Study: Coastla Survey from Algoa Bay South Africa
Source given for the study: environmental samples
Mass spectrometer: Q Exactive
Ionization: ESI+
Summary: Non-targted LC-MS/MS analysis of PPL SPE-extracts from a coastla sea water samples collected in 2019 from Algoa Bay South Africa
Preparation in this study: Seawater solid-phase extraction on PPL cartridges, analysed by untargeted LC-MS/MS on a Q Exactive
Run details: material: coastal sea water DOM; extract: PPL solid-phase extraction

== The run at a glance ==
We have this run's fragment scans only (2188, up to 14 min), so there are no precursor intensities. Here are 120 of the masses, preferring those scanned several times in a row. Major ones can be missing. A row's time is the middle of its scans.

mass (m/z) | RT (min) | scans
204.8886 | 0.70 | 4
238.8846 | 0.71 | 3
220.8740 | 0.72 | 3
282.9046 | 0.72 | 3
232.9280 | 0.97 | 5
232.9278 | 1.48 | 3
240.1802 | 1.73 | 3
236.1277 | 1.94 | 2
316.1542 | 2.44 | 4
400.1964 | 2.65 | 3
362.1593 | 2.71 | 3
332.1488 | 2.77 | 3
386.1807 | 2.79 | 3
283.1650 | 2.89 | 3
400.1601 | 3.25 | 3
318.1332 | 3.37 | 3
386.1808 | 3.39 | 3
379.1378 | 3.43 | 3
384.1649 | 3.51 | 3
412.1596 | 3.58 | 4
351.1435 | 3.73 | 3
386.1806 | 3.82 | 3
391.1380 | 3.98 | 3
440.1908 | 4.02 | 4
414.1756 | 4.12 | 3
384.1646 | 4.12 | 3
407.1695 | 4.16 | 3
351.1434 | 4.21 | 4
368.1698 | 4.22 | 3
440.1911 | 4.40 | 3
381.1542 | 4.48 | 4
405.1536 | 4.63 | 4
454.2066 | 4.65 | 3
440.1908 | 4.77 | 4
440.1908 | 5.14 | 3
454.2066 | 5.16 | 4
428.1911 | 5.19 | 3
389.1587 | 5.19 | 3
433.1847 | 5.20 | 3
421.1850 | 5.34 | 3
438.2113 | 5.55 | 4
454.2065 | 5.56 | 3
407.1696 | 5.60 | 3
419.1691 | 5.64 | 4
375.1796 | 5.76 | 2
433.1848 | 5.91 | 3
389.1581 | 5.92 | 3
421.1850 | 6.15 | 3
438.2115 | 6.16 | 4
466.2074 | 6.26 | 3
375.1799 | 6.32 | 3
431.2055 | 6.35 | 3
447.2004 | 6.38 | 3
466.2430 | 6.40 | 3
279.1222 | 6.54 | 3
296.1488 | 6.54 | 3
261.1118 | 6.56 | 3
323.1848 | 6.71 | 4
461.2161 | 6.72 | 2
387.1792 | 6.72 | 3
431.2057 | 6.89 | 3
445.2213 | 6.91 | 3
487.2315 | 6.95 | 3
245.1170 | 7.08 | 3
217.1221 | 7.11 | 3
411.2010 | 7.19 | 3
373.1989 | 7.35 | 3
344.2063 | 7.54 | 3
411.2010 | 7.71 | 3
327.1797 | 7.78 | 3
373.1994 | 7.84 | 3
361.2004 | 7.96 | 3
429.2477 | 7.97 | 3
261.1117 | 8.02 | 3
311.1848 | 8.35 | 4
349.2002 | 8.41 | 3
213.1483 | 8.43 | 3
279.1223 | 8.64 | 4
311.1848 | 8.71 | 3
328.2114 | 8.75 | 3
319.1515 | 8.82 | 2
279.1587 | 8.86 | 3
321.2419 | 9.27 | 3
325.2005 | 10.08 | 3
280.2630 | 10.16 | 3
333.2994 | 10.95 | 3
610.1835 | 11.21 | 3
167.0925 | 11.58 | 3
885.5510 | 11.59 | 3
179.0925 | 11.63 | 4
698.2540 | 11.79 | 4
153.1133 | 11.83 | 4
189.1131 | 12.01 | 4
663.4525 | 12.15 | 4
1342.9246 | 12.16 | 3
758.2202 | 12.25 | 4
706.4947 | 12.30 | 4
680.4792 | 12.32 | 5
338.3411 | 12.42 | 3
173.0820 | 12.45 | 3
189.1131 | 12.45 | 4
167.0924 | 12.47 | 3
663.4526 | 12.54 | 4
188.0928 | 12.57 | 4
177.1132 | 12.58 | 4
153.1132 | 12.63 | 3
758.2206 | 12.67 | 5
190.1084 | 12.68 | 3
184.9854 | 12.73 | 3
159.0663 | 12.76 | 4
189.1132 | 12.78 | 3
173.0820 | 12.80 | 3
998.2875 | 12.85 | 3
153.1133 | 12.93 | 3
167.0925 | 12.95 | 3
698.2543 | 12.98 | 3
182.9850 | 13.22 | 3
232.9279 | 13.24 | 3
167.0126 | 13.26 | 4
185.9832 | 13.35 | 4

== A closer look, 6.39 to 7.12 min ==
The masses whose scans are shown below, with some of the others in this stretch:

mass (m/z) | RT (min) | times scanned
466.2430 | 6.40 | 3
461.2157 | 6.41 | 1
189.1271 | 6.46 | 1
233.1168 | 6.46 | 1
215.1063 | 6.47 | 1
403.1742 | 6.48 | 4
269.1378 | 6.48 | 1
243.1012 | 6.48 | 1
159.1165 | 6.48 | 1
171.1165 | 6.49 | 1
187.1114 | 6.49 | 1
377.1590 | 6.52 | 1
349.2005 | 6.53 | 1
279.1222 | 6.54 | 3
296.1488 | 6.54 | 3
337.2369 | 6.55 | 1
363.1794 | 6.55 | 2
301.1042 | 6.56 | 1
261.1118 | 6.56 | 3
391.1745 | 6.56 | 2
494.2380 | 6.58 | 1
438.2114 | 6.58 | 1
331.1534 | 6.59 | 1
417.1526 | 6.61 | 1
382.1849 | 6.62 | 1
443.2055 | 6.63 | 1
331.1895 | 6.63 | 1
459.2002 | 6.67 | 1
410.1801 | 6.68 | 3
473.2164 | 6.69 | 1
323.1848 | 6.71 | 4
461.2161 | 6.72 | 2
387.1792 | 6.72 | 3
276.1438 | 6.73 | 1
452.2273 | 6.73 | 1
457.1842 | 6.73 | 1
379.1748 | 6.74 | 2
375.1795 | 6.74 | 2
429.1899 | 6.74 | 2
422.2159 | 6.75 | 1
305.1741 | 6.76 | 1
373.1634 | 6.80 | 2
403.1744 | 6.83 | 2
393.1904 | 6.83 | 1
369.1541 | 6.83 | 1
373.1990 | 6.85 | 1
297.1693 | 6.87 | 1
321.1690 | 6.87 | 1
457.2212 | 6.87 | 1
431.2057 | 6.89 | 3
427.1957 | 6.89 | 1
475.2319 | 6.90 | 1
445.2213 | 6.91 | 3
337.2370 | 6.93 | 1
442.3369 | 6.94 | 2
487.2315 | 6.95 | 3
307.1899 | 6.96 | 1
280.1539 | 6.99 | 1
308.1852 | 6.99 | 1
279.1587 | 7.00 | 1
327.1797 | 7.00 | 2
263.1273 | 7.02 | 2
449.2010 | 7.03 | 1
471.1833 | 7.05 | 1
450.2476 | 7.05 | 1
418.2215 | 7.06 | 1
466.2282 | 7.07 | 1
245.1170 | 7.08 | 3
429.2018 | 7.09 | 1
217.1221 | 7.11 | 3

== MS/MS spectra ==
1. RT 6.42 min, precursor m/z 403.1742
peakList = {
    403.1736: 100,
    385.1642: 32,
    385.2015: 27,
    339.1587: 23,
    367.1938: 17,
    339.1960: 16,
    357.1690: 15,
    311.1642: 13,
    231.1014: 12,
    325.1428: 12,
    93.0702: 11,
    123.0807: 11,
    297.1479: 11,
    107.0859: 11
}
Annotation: Likely formula C22H26O7 ([M+H]+, ion C22H27O7+). This scan alone may not settle the call. Confidence 0.77.
Peak assignments: 403.1736 precursor; 385.1642 C22H25O6+; 339.1587 C21H23O4+; 311.1642 C20H23O3+; 231.1014 C14H15O3+; 123.0807 C8H11O+; 107.0859 C8H11+; 93.0702 C7H9+

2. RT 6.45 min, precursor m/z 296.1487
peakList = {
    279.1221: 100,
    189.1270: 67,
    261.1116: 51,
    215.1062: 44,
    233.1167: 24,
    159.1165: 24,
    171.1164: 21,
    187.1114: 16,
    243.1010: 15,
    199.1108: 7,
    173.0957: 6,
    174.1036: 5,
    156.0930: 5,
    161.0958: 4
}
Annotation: Likely formula C15H18O5 ([M+NH4]+, ion C15H22NO5+). Confidence 1.00.
Peak assignments: 261.1116 C15H17O4+; 243.1010 C15H15O3+; 233.1167 C14H17O3+; 215.1062 C14H15O2+; 189.1270 C13H17O+; 187.1114 C13H15O+; 173.0957 C12H13O+; 171.1164 C13H15+; 161.0958 C11H13O+; 159.1165 C12H15+

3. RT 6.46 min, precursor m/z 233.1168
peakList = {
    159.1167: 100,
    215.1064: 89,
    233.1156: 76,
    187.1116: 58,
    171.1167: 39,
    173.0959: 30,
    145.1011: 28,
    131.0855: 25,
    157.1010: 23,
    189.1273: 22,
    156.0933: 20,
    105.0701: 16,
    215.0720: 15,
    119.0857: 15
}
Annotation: Level 3: C14H16O3 | [M+H]+ | fraxinellone or isomer | CC1=C2C(=O)OC(c3ccoc3)C2(C)CCC1.
Peak assignments: 233.1156 precursor; 215.1064 C14H15O2+; 189.1273 C13H17O+; 187.1116 C13H15O+; 173.0959 C12H13O+; 171.1167 C13H15+; 159.1167 C12H15+; 157.1010 C12H13+; 156.0933 C12H12+•; 131.0855 C10H11+; 119.0857 C9H11+

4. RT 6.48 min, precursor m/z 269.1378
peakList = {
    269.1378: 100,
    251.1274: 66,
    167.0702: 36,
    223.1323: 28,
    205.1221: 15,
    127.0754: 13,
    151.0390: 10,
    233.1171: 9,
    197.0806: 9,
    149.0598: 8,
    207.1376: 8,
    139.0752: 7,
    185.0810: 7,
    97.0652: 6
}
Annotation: Likely formula C14H20O5 ([M+H]+, ion C14H21O5+). Confidence 0.86.
Peak assignments: 269.1378 precursor; 251.1274 C14H19O4+; 233.1171 C14H17O3+; 223.1323 C13H19O3+; 207.1376 C13H19O2+; 205.1221 C13H17O2+; 197.0806 C10H13O4+; 185.0810 C9H13O4+; 167.0702 C9H11O3+; 151.0390 C8H7O3+; 149.0598 C9H9O2+; 139.0752 C8H11O2+; 127.0754 C7H11O2+; 97.0652 C6H9O+

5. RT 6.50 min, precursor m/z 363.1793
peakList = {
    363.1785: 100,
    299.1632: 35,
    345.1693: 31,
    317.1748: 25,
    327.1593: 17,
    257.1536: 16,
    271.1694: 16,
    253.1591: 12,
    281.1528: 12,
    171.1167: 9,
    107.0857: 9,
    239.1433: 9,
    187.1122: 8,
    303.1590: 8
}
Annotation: Precursor loses H2O to 345.1693, 2 H2O to 327.1593, CH2O2 to 317.1748, CH2O2 + H2O to 299.1632. Fragments with one fitting formula: 171.1167 C13H15+, 107.0857 C8H11+.

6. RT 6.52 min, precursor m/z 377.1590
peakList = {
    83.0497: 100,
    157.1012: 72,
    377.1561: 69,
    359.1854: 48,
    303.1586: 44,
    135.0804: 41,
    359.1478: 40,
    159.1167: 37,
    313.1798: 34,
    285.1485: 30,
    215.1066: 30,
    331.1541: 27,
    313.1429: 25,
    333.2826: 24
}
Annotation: Precursor loses CH2O2 to 331.1541, CH2O2 + H2O to 313.1429, C2H2O3 to 303.1586, C6H10O5 to 215.1066. Fragments with one fitting formula: 159.1167 C12H15+, 157.1012 C12H13+, 83.0497 C5H7O+.

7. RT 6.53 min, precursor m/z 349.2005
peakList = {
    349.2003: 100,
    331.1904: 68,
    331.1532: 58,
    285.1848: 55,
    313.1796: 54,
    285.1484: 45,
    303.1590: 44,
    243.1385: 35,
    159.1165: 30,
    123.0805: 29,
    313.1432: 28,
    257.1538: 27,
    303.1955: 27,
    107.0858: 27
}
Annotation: Likely formula C20H28O5 ([M+H]+, ion C20H29O5+). Confidence 0.87.
Peak assignments: 349.2003 precursor; 331.1904 C20H27O4+; 313.1796 C20H25O3+; 303.1955 C19H27O3+; 303.1590 C18H23O4+; 285.1848 C19H25O2+; 285.1484 C18H21O3+; 257.1538 C17H21O2+; 243.1385 C16H19O2+; 159.1165 C12H15+; 123.0805 C8H11O+; 107.0858 C8H11+

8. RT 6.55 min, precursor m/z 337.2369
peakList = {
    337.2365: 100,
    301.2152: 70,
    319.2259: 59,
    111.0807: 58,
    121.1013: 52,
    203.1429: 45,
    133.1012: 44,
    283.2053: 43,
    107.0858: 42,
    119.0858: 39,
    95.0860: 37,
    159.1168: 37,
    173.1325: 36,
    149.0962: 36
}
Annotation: Composition C20H33O4+; not identified further. Confidence 1.00.
Peak assignments: 337.2365 precursor; 283.2053 C20H27O+; 203.1429 C14H19O+; 173.1325 C13H17+; 159.1168 C12H15+; 149.0962 C10H13O+; 121.1013 C9H13+; 119.0858 C9H11+; 111.0807 C7H11O+; 107.0858 C8H11+; 95.0860 C7H11+

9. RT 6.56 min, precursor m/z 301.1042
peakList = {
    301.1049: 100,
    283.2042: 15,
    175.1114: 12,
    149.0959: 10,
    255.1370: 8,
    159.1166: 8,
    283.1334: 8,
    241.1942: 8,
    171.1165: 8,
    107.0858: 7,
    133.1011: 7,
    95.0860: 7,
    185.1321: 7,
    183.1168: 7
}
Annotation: Elutes with scan 2, and the two masses fit one molecule, C15H18O5, as [M+NH4]+ there and [M+Na]+ here. The ion is then C15H18NaO5+.
Peak assignments: 301.1049 precursor; 183.1168 C14H15+; 175.1114 C12H15O+; 171.1165 C13H15+; 159.1166 C12H15+; 149.0959 C10H13O+; 107.0858 C8H11+; 95.0860 C7H11+

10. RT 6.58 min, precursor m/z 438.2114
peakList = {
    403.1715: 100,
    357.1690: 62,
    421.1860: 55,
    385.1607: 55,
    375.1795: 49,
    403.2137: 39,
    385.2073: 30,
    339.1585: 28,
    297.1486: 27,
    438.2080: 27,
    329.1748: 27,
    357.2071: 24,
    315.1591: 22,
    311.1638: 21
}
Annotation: Likely formula C22H28O8 ([M+NH4]+, ion C22H32NO8+). Confidence 0.94.
Peak assignments: 438.2080 precursor; 421.1860 C22H29O8+; 339.1585 C21H23O4+; 329.1748 C20H25O4+; 315.1591 C19H23O4+; 311.1638 C20H23O3+; 297.1486 C19H21O3+

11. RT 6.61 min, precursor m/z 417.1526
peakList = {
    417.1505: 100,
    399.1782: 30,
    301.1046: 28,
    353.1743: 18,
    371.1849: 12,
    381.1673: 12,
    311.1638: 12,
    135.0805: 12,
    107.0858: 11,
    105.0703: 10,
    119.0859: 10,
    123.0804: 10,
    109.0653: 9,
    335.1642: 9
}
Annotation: Tentative composition C20H26NaO8+. Another ion of the same compound would help confirm this. Confidence 0.70.
Peak assignments: 417.1505 precursor; 301.1046 C15H18NaO5+; 123.0804 C8H11O+; 119.0859 C9H11+; 109.0653 C7H9O+; 107.0858 C8H11+; 105.0703 C8H9+

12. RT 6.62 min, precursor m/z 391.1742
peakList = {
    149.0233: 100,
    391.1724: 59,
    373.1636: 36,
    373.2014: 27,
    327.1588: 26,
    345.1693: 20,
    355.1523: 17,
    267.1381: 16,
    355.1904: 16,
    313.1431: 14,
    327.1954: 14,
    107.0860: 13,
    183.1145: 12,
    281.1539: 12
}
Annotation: Precursor loses CH2O2 to 345.1693, CH2O2 + H2O to 327.1588. Fragments with one fitting formula: 149.0233 C8H5O3+, 107.0860 C8H11+. Often a marker: 149.0233 (phthalate); isomers are possible.

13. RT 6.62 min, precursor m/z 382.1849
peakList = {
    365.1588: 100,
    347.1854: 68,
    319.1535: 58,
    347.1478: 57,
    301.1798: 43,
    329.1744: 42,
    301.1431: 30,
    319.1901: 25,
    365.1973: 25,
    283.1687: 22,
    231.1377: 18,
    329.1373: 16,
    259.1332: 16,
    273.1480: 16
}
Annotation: Likely formula C19H24O7 ([M+NH4]+, ion C19H28NO7+).

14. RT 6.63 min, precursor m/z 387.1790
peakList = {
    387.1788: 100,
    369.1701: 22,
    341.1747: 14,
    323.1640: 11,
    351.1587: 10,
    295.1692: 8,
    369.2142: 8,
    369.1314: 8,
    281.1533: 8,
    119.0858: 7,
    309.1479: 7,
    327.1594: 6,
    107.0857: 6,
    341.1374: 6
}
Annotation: Composition C22H27O6+; not identified further. This scan alone may not settle the call. Confidence 0.96.
Peak assignments: 387.1788 precursor; 369.1701 C22H25O5+; 351.1587 C22H23O4+; 341.1747 C21H25O4+; 327.1594 C20H23O4+; 323.1640 C21H23O3+; 295.1692 C20H23O2+; 281.1533 C19H21O2+; 119.0858 C9H11+; 107.0857 C8H11+

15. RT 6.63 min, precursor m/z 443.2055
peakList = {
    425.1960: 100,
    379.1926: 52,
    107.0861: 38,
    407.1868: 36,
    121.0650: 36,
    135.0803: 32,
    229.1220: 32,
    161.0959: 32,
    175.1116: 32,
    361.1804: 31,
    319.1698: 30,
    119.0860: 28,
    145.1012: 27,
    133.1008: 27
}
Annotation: Precursor loses H2O to 425.1960, 2 H2O to 407.1868. Fragments with one fitting formula: 161.0959 C11H13O+, 121.0650 C8H9O+, 119.0860 C9H11+, 107.0861 C8H11+.

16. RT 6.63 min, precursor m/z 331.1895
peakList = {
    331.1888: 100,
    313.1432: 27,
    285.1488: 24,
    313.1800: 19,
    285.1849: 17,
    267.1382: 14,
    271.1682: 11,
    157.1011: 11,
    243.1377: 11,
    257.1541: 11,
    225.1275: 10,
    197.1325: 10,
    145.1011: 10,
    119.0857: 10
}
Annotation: Precursor loses H2O to 313.1800, CH2O2 to 285.1849, C2H6O to 285.1488, C2H4O2 to 271.1682. Fragments with one fitting formula: 157.1011 C12H13+, 119.0857 C9H11+.

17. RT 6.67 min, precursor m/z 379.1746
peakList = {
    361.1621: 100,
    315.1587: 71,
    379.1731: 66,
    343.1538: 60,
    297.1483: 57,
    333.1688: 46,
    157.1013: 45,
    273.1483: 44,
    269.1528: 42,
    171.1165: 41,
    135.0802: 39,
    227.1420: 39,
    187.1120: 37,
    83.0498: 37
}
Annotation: Precursor loses 2 H2O to 343.1538, CH2O2 + H2O to 315.1587. Fragments with one fitting formula: 157.1013 C12H13+.

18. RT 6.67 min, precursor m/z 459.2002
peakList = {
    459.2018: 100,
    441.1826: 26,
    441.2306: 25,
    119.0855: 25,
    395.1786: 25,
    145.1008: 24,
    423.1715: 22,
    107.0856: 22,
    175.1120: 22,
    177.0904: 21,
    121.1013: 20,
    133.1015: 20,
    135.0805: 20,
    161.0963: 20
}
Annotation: Tentative composition C25H31O8+. Confidence 0.79.
Peak assignments: 459.2018 precursor; 177.0904 C11H13O2+; 175.1120 C12H15O+; 161.0963 C11H13O+; 121.1013 C9H13+; 119.0855 C9H11+; 107.0856 C8H11+

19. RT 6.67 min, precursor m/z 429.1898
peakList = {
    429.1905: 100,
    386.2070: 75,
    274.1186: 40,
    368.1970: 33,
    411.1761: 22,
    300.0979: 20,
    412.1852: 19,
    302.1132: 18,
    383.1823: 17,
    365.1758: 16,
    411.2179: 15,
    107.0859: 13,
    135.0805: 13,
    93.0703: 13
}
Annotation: Tentative composition C24H29O7+.

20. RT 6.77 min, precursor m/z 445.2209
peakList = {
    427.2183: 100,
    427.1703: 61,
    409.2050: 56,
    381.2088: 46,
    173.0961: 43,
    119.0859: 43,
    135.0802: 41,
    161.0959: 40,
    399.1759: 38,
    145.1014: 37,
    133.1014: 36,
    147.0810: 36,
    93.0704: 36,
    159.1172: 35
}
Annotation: Likely formula C25H32O7 ([M+H]+, ion C25H33O7+). Confidence 0.80.
Peak assignments: 173.0961 C12H13O+; 161.0959 C11H13O+; 159.1172 C12H15+; 147.0810 C10H11O+; 119.0859 C9H11+; 93.0704 C7H9+

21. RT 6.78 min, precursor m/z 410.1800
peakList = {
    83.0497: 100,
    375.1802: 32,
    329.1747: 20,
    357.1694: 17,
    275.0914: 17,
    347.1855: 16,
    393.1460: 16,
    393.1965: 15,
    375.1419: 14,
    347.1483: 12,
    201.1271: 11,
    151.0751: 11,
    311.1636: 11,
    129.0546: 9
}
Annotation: Likely formula C20H24O8 ([M+NH4]+, ion C20H28NO8+).

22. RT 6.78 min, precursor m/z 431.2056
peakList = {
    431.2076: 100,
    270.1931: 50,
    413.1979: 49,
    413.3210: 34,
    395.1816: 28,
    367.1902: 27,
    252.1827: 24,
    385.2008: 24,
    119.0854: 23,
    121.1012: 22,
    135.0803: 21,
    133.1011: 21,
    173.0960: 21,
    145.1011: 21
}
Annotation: Likely formula C24H30O7 ([M+H]+, ion C24H31O7+). Confidence 0.73.
Peak assignments: 431.2076 precursor; 385.2008 C23H29O5+; 367.1902 C23H27O4+; 173.0960 C12H13O+; 121.1012 C9H13+; 119.0854 C9H11+

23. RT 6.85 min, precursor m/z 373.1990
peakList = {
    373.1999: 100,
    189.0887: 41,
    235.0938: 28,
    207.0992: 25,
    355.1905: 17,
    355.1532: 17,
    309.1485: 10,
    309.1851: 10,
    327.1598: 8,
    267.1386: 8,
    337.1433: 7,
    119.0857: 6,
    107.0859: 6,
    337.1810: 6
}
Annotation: Precursor loses H2O to 355.1905, CH2O2 + H2O to 309.1851. Fragments with one fitting formula: 119.0857 C9H11+, 107.0859 C8H11+.

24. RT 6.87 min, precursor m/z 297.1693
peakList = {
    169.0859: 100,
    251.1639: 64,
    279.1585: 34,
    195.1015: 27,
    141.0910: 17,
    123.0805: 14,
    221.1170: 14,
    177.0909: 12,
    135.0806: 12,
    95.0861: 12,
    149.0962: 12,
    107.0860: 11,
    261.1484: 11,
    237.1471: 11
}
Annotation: Composition C16H25O5+; not identified further. Confidence 1.00.
Peak assignments: 261.1484 C16H21O3+; 251.1639 C15H23O3+; 221.1170 C13H17O3+; 195.1015 C11H15O3+; 177.0909 C11H13O2+; 169.0859 C9H13O3+; 149.0962 C10H13O+; 141.0910 C8H13O2+; 123.0805 C8H11O+; 107.0860 C8H11+; 95.0861 C7H11+

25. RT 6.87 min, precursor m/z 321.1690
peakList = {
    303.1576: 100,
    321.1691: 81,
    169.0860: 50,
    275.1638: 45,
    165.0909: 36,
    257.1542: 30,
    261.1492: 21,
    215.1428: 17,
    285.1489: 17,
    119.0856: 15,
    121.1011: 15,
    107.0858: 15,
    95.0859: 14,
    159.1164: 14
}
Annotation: Likely formula C18H24O5 ([M+H]+, ion C18H25O5+). Confidence 0.72.
Peak assignments: 321.1691 precursor; 285.1489 C18H21O3+; 275.1638 C17H23O3+; 261.1492 C16H21O3+; 257.1542 C17H21O2+; 215.1428 C15H19O+; 169.0860 C9H13O3+; 165.0909 C10H13O2+; 159.1164 C12H15+; 121.1011 C9H13+; 119.0856 C9H11+; 107.0858 C8H11+; 95.0859 C7H11+

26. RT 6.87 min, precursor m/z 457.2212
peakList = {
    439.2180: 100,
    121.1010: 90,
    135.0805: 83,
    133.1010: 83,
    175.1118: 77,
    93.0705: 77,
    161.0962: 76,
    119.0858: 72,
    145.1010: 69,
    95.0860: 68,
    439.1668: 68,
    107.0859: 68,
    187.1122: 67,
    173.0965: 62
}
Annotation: Tentative composition C26H33O7+. Confidence 0.84.
Peak assignments: 187.1122 C13H15O+; 175.1118 C12H15O+; 173.0965 C12H13O+; 161.0962 C11H13O+; 121.1010 C9H13+; 119.0858 C9H11+; 107.0859 C8H11+; 95.0860 C7H11+; 93.0705 C7H9+

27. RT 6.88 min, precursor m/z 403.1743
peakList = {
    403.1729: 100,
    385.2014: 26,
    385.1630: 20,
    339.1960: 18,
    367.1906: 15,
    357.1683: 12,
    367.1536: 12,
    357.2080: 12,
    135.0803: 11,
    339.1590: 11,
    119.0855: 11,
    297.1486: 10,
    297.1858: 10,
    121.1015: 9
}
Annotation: Precursor loses 2 H2O to 367.1536, CH2O2 + H2O to 339.1590. Fragments with one fitting formula: 121.1015 C9H13+, 119.0855 C9H11+.

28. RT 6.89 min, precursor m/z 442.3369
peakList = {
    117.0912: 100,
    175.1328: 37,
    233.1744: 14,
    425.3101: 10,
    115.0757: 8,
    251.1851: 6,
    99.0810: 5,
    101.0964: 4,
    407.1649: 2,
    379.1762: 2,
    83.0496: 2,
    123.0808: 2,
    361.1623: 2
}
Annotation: [M+NH4]+ of C21H44O8, probably PPG (7), CC(O)COC(C)COC(C)COC(C)COC(C)COC(C)COC(C)CO. Confidence 0.74.
Peak assignments: 251.1851 C12H27O5+; 233.1744 C12H25O4+; 175.1328 C9H19O3+; 117.0912 C6H13O2+; 115.0757 C6H11O2+; 99.0810 C6H11O+
Candidates for C21H44O8 [M+NH4]+, with the chance of each: 0.74 PPG (7), CC(O)COC(C)COC(C)COC(C)COC(C)COC(C)COC(C)CO; 0.04 CC(O)COCC(C)OCC(C)OCC(C)OCC(C)OCC(C)OCC(C)O; 0.22 something else

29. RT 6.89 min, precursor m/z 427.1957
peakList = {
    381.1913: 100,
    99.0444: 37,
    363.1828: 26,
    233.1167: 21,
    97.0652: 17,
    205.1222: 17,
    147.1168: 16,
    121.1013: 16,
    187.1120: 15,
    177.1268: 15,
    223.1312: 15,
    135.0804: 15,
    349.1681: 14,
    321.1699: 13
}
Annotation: Tentative composition C21H31O9+. Confidence 0.82.
Peak assignments: 381.1913 C20H29O7+; 321.1699 C18H25O5+; 233.1167 C14H17O3+; 205.1222 C13H17O2+; 187.1120 C13H15O+; 177.1268 C12H17O+; 147.1168 C11H15+; 121.1013 C9H13+; 99.0444 C5H7O2+; 97.0652 C6H9O+

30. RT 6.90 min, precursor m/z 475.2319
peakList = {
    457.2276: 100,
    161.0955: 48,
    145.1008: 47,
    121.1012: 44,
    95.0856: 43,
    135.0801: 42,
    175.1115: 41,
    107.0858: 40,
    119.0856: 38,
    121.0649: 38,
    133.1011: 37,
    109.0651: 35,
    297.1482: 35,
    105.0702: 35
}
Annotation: Composition C26H35O8+; not identified further. Confidence 1.00.
Peak assignments: 297.1482 C19H21O3+; 175.1115 C12H15O+; 161.0955 C11H13O+; 121.1012 C9H13+; 121.0649 C8H9O+; 119.0856 C9H11+; 109.0651 C7H9O+; 107.0858 C8H11+; 105.0702 C8H9+; 95.0856 C7H11+

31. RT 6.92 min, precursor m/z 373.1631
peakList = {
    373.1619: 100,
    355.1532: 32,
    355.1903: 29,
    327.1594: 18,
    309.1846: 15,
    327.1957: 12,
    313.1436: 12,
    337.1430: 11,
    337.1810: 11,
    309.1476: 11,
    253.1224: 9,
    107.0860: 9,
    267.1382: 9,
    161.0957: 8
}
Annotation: Tentative composition C19H26NaO6+. Confidence 0.77.
Peak assignments: 373.1619 precursor; 355.1532 C19H24NaO5+; 313.1436 C19H21O4+; 267.1382 C18H19O2+; 253.1224 C17H17O2+; 161.0957 C11H13O+; 107.0860 C8H11+

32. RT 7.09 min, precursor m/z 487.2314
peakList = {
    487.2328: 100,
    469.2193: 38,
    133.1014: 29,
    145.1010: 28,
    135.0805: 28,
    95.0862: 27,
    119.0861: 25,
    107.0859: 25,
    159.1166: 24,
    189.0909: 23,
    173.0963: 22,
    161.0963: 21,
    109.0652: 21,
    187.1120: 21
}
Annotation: Tentative composition C27H35O8+. Confidence 0.84.
Peak assignments: 487.2328 precursor; 189.0909 C12H13O2+; 187.1120 C13H15O+; 173.0963 C12H13O+; 161.0963 C11H13O+; 159.1166 C12H15+; 119.0861 C9H11+; 109.0652 C7H9O+; 107.0859 C8H11+; 95.0862 C7H11+

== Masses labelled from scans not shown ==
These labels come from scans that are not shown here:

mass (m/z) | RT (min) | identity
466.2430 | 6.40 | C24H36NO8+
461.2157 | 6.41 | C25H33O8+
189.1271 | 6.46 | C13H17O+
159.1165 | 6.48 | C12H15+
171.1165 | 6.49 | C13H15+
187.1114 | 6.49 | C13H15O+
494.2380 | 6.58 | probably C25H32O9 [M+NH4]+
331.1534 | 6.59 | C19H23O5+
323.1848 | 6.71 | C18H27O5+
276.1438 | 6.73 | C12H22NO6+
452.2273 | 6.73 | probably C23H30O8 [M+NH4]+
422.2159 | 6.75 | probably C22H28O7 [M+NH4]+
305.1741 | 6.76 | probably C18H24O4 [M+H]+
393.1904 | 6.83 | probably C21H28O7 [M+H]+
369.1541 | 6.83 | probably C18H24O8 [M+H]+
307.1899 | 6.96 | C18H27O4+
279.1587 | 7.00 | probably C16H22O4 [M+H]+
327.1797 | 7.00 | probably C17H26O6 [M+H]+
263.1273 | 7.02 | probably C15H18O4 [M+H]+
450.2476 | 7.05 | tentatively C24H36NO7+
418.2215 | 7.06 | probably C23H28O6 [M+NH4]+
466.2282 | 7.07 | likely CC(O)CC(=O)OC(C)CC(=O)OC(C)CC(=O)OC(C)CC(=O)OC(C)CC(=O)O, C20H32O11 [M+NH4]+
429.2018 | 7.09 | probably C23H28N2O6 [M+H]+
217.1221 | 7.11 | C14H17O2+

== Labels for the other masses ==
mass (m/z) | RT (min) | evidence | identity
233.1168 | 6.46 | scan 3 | tentatively fraxinellone or an isomer, C14H16O3 [M+H]+
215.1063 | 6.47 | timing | probably [M+H-H2O]+ of the molecule that gives 233.1168 (tentatively fraxinellone or an isomer)
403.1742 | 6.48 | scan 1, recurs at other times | probably C22H26O7 [M+H]+ (perhaps background, or a peak's tail)
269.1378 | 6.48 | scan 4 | probably C14H20O5 [M+H]+
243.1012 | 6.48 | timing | probably [M+H-2H2O]+ of the molecule that gives 296.1488 (C15H18O5)
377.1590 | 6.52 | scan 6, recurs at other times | no label (perhaps background, or a peak's tail)
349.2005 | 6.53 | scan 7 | probably C20H28O5 [M+H]+
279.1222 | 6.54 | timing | probably [M+H]+ of the molecule that gives 296.1488 (C15H18O5)
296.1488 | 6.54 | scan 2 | probably C15H18O5 [M+NH4]+
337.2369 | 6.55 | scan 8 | C20H33O4+
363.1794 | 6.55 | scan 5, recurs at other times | no label (perhaps background, or a peak's tail)
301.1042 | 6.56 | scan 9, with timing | probably [M+Na]+ of the molecule that gives 296.1488 (C15H18O5)
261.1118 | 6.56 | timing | probably [M+H-H2O]+ of the molecule that gives 296.1488 (C15H18O5)
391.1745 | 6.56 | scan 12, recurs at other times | no label (perhaps background, or a peak's tail)
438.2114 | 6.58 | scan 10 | probably C22H28O8 [M+NH4]+
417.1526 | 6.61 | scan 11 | tentatively C20H26NaO8+
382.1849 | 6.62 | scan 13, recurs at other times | probably C19H24O7 [M+NH4]+ (perhaps background, or a peak's tail)
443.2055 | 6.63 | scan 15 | no label
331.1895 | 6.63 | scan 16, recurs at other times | no label (perhaps background, or a peak's tail)
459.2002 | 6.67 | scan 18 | tentatively C25H31O8+
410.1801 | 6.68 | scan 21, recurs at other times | probably C20H24O8 [M+NH4]+ (perhaps background, or a peak's tail)
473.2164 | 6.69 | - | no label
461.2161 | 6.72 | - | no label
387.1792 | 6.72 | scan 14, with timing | probably [M+H-H2O]+ of the molecule that gives 422.2159 (C22H28O7)
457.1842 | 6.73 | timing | probably [M+Na]+ of the molecule that gives 452.2273 (C23H30O8)
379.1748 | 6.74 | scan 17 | no label
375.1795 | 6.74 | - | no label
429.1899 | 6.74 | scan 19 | tentatively C24H29O7+
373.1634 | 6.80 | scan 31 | tentatively C19H26NaO6+
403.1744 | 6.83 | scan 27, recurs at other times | no label (perhaps background, or a peak's tail)
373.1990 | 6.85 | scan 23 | no label
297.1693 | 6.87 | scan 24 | C16H25O5+
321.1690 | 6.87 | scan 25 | probably C18H24O5 [M+H]+
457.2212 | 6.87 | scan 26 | tentatively C26H33O7+
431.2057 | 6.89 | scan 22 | probably C24H30O7 [M+H]+
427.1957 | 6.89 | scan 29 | tentatively C21H31O9+
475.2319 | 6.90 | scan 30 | C26H35O8+
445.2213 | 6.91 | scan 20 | probably C25H32O7 [M+H]+
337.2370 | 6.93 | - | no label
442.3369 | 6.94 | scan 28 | likely PPG (7), C21H44O8 [M+NH4]+, usually a lab contaminant
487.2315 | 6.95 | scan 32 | tentatively C27H35O8+
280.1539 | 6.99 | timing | probably [M+NH4]+ of the molecule that gives 263.1273 (C15H18O4)
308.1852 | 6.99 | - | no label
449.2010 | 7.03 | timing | probably [M+H]+ of the molecule that gives 466.2282 (C20H32O11)
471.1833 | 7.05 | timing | probably [M+Na]+ of the molecule that gives 466.2282 (C20H32O11)
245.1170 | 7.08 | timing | probably [M+H-H2O]+ of the molecule that gives 263.1273 (C15H18O4)

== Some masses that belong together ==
- At 6.46 min, 2 masses probably come from one molecule, tentatively fraxinellone or an isomer (C14H16O3): 233.1168 [M+H]+ and 215.1063 [M+H-H2O]+.
- At 6.54 min, 5 masses probably come from one molecule, C15H18O5: 296.1488 [M+NH4]+, 279.1222 [M+H]+, 301.1042 [M+Na]+, 261.1118 [M+H-H2O]+ and 243.1012 [M+H-2H2O]+.
- At 6.73 min, 2 masses probably come from one molecule, C23H30O8: 452.2273 [M+NH4]+ and 457.1842 [M+Na]+.
- At 6.75 min, 2 masses probably come from one molecule, C22H28O7: 422.2159 [M+NH4]+ and 387.1792 [M+H-H2O]+.
- At 7.02 min, 3 masses probably come from one molecule, C15H18O4: 263.1273 [M+H]+, 280.1539 [M+NH4]+ and 245.1170 [M+H-H2O]+.
- At 7.07 min, 3 masses probably come from one molecule, likely CC(O)CC(=O)OC(C)CC(=O)OC(C)CC(=O)OC(C)CC(=O)OC(C)CC(=O)O (C20H32O11): 466.2282 [M+NH4]+, 449.2010 [M+H]+ and 471.1833 [M+Na]+.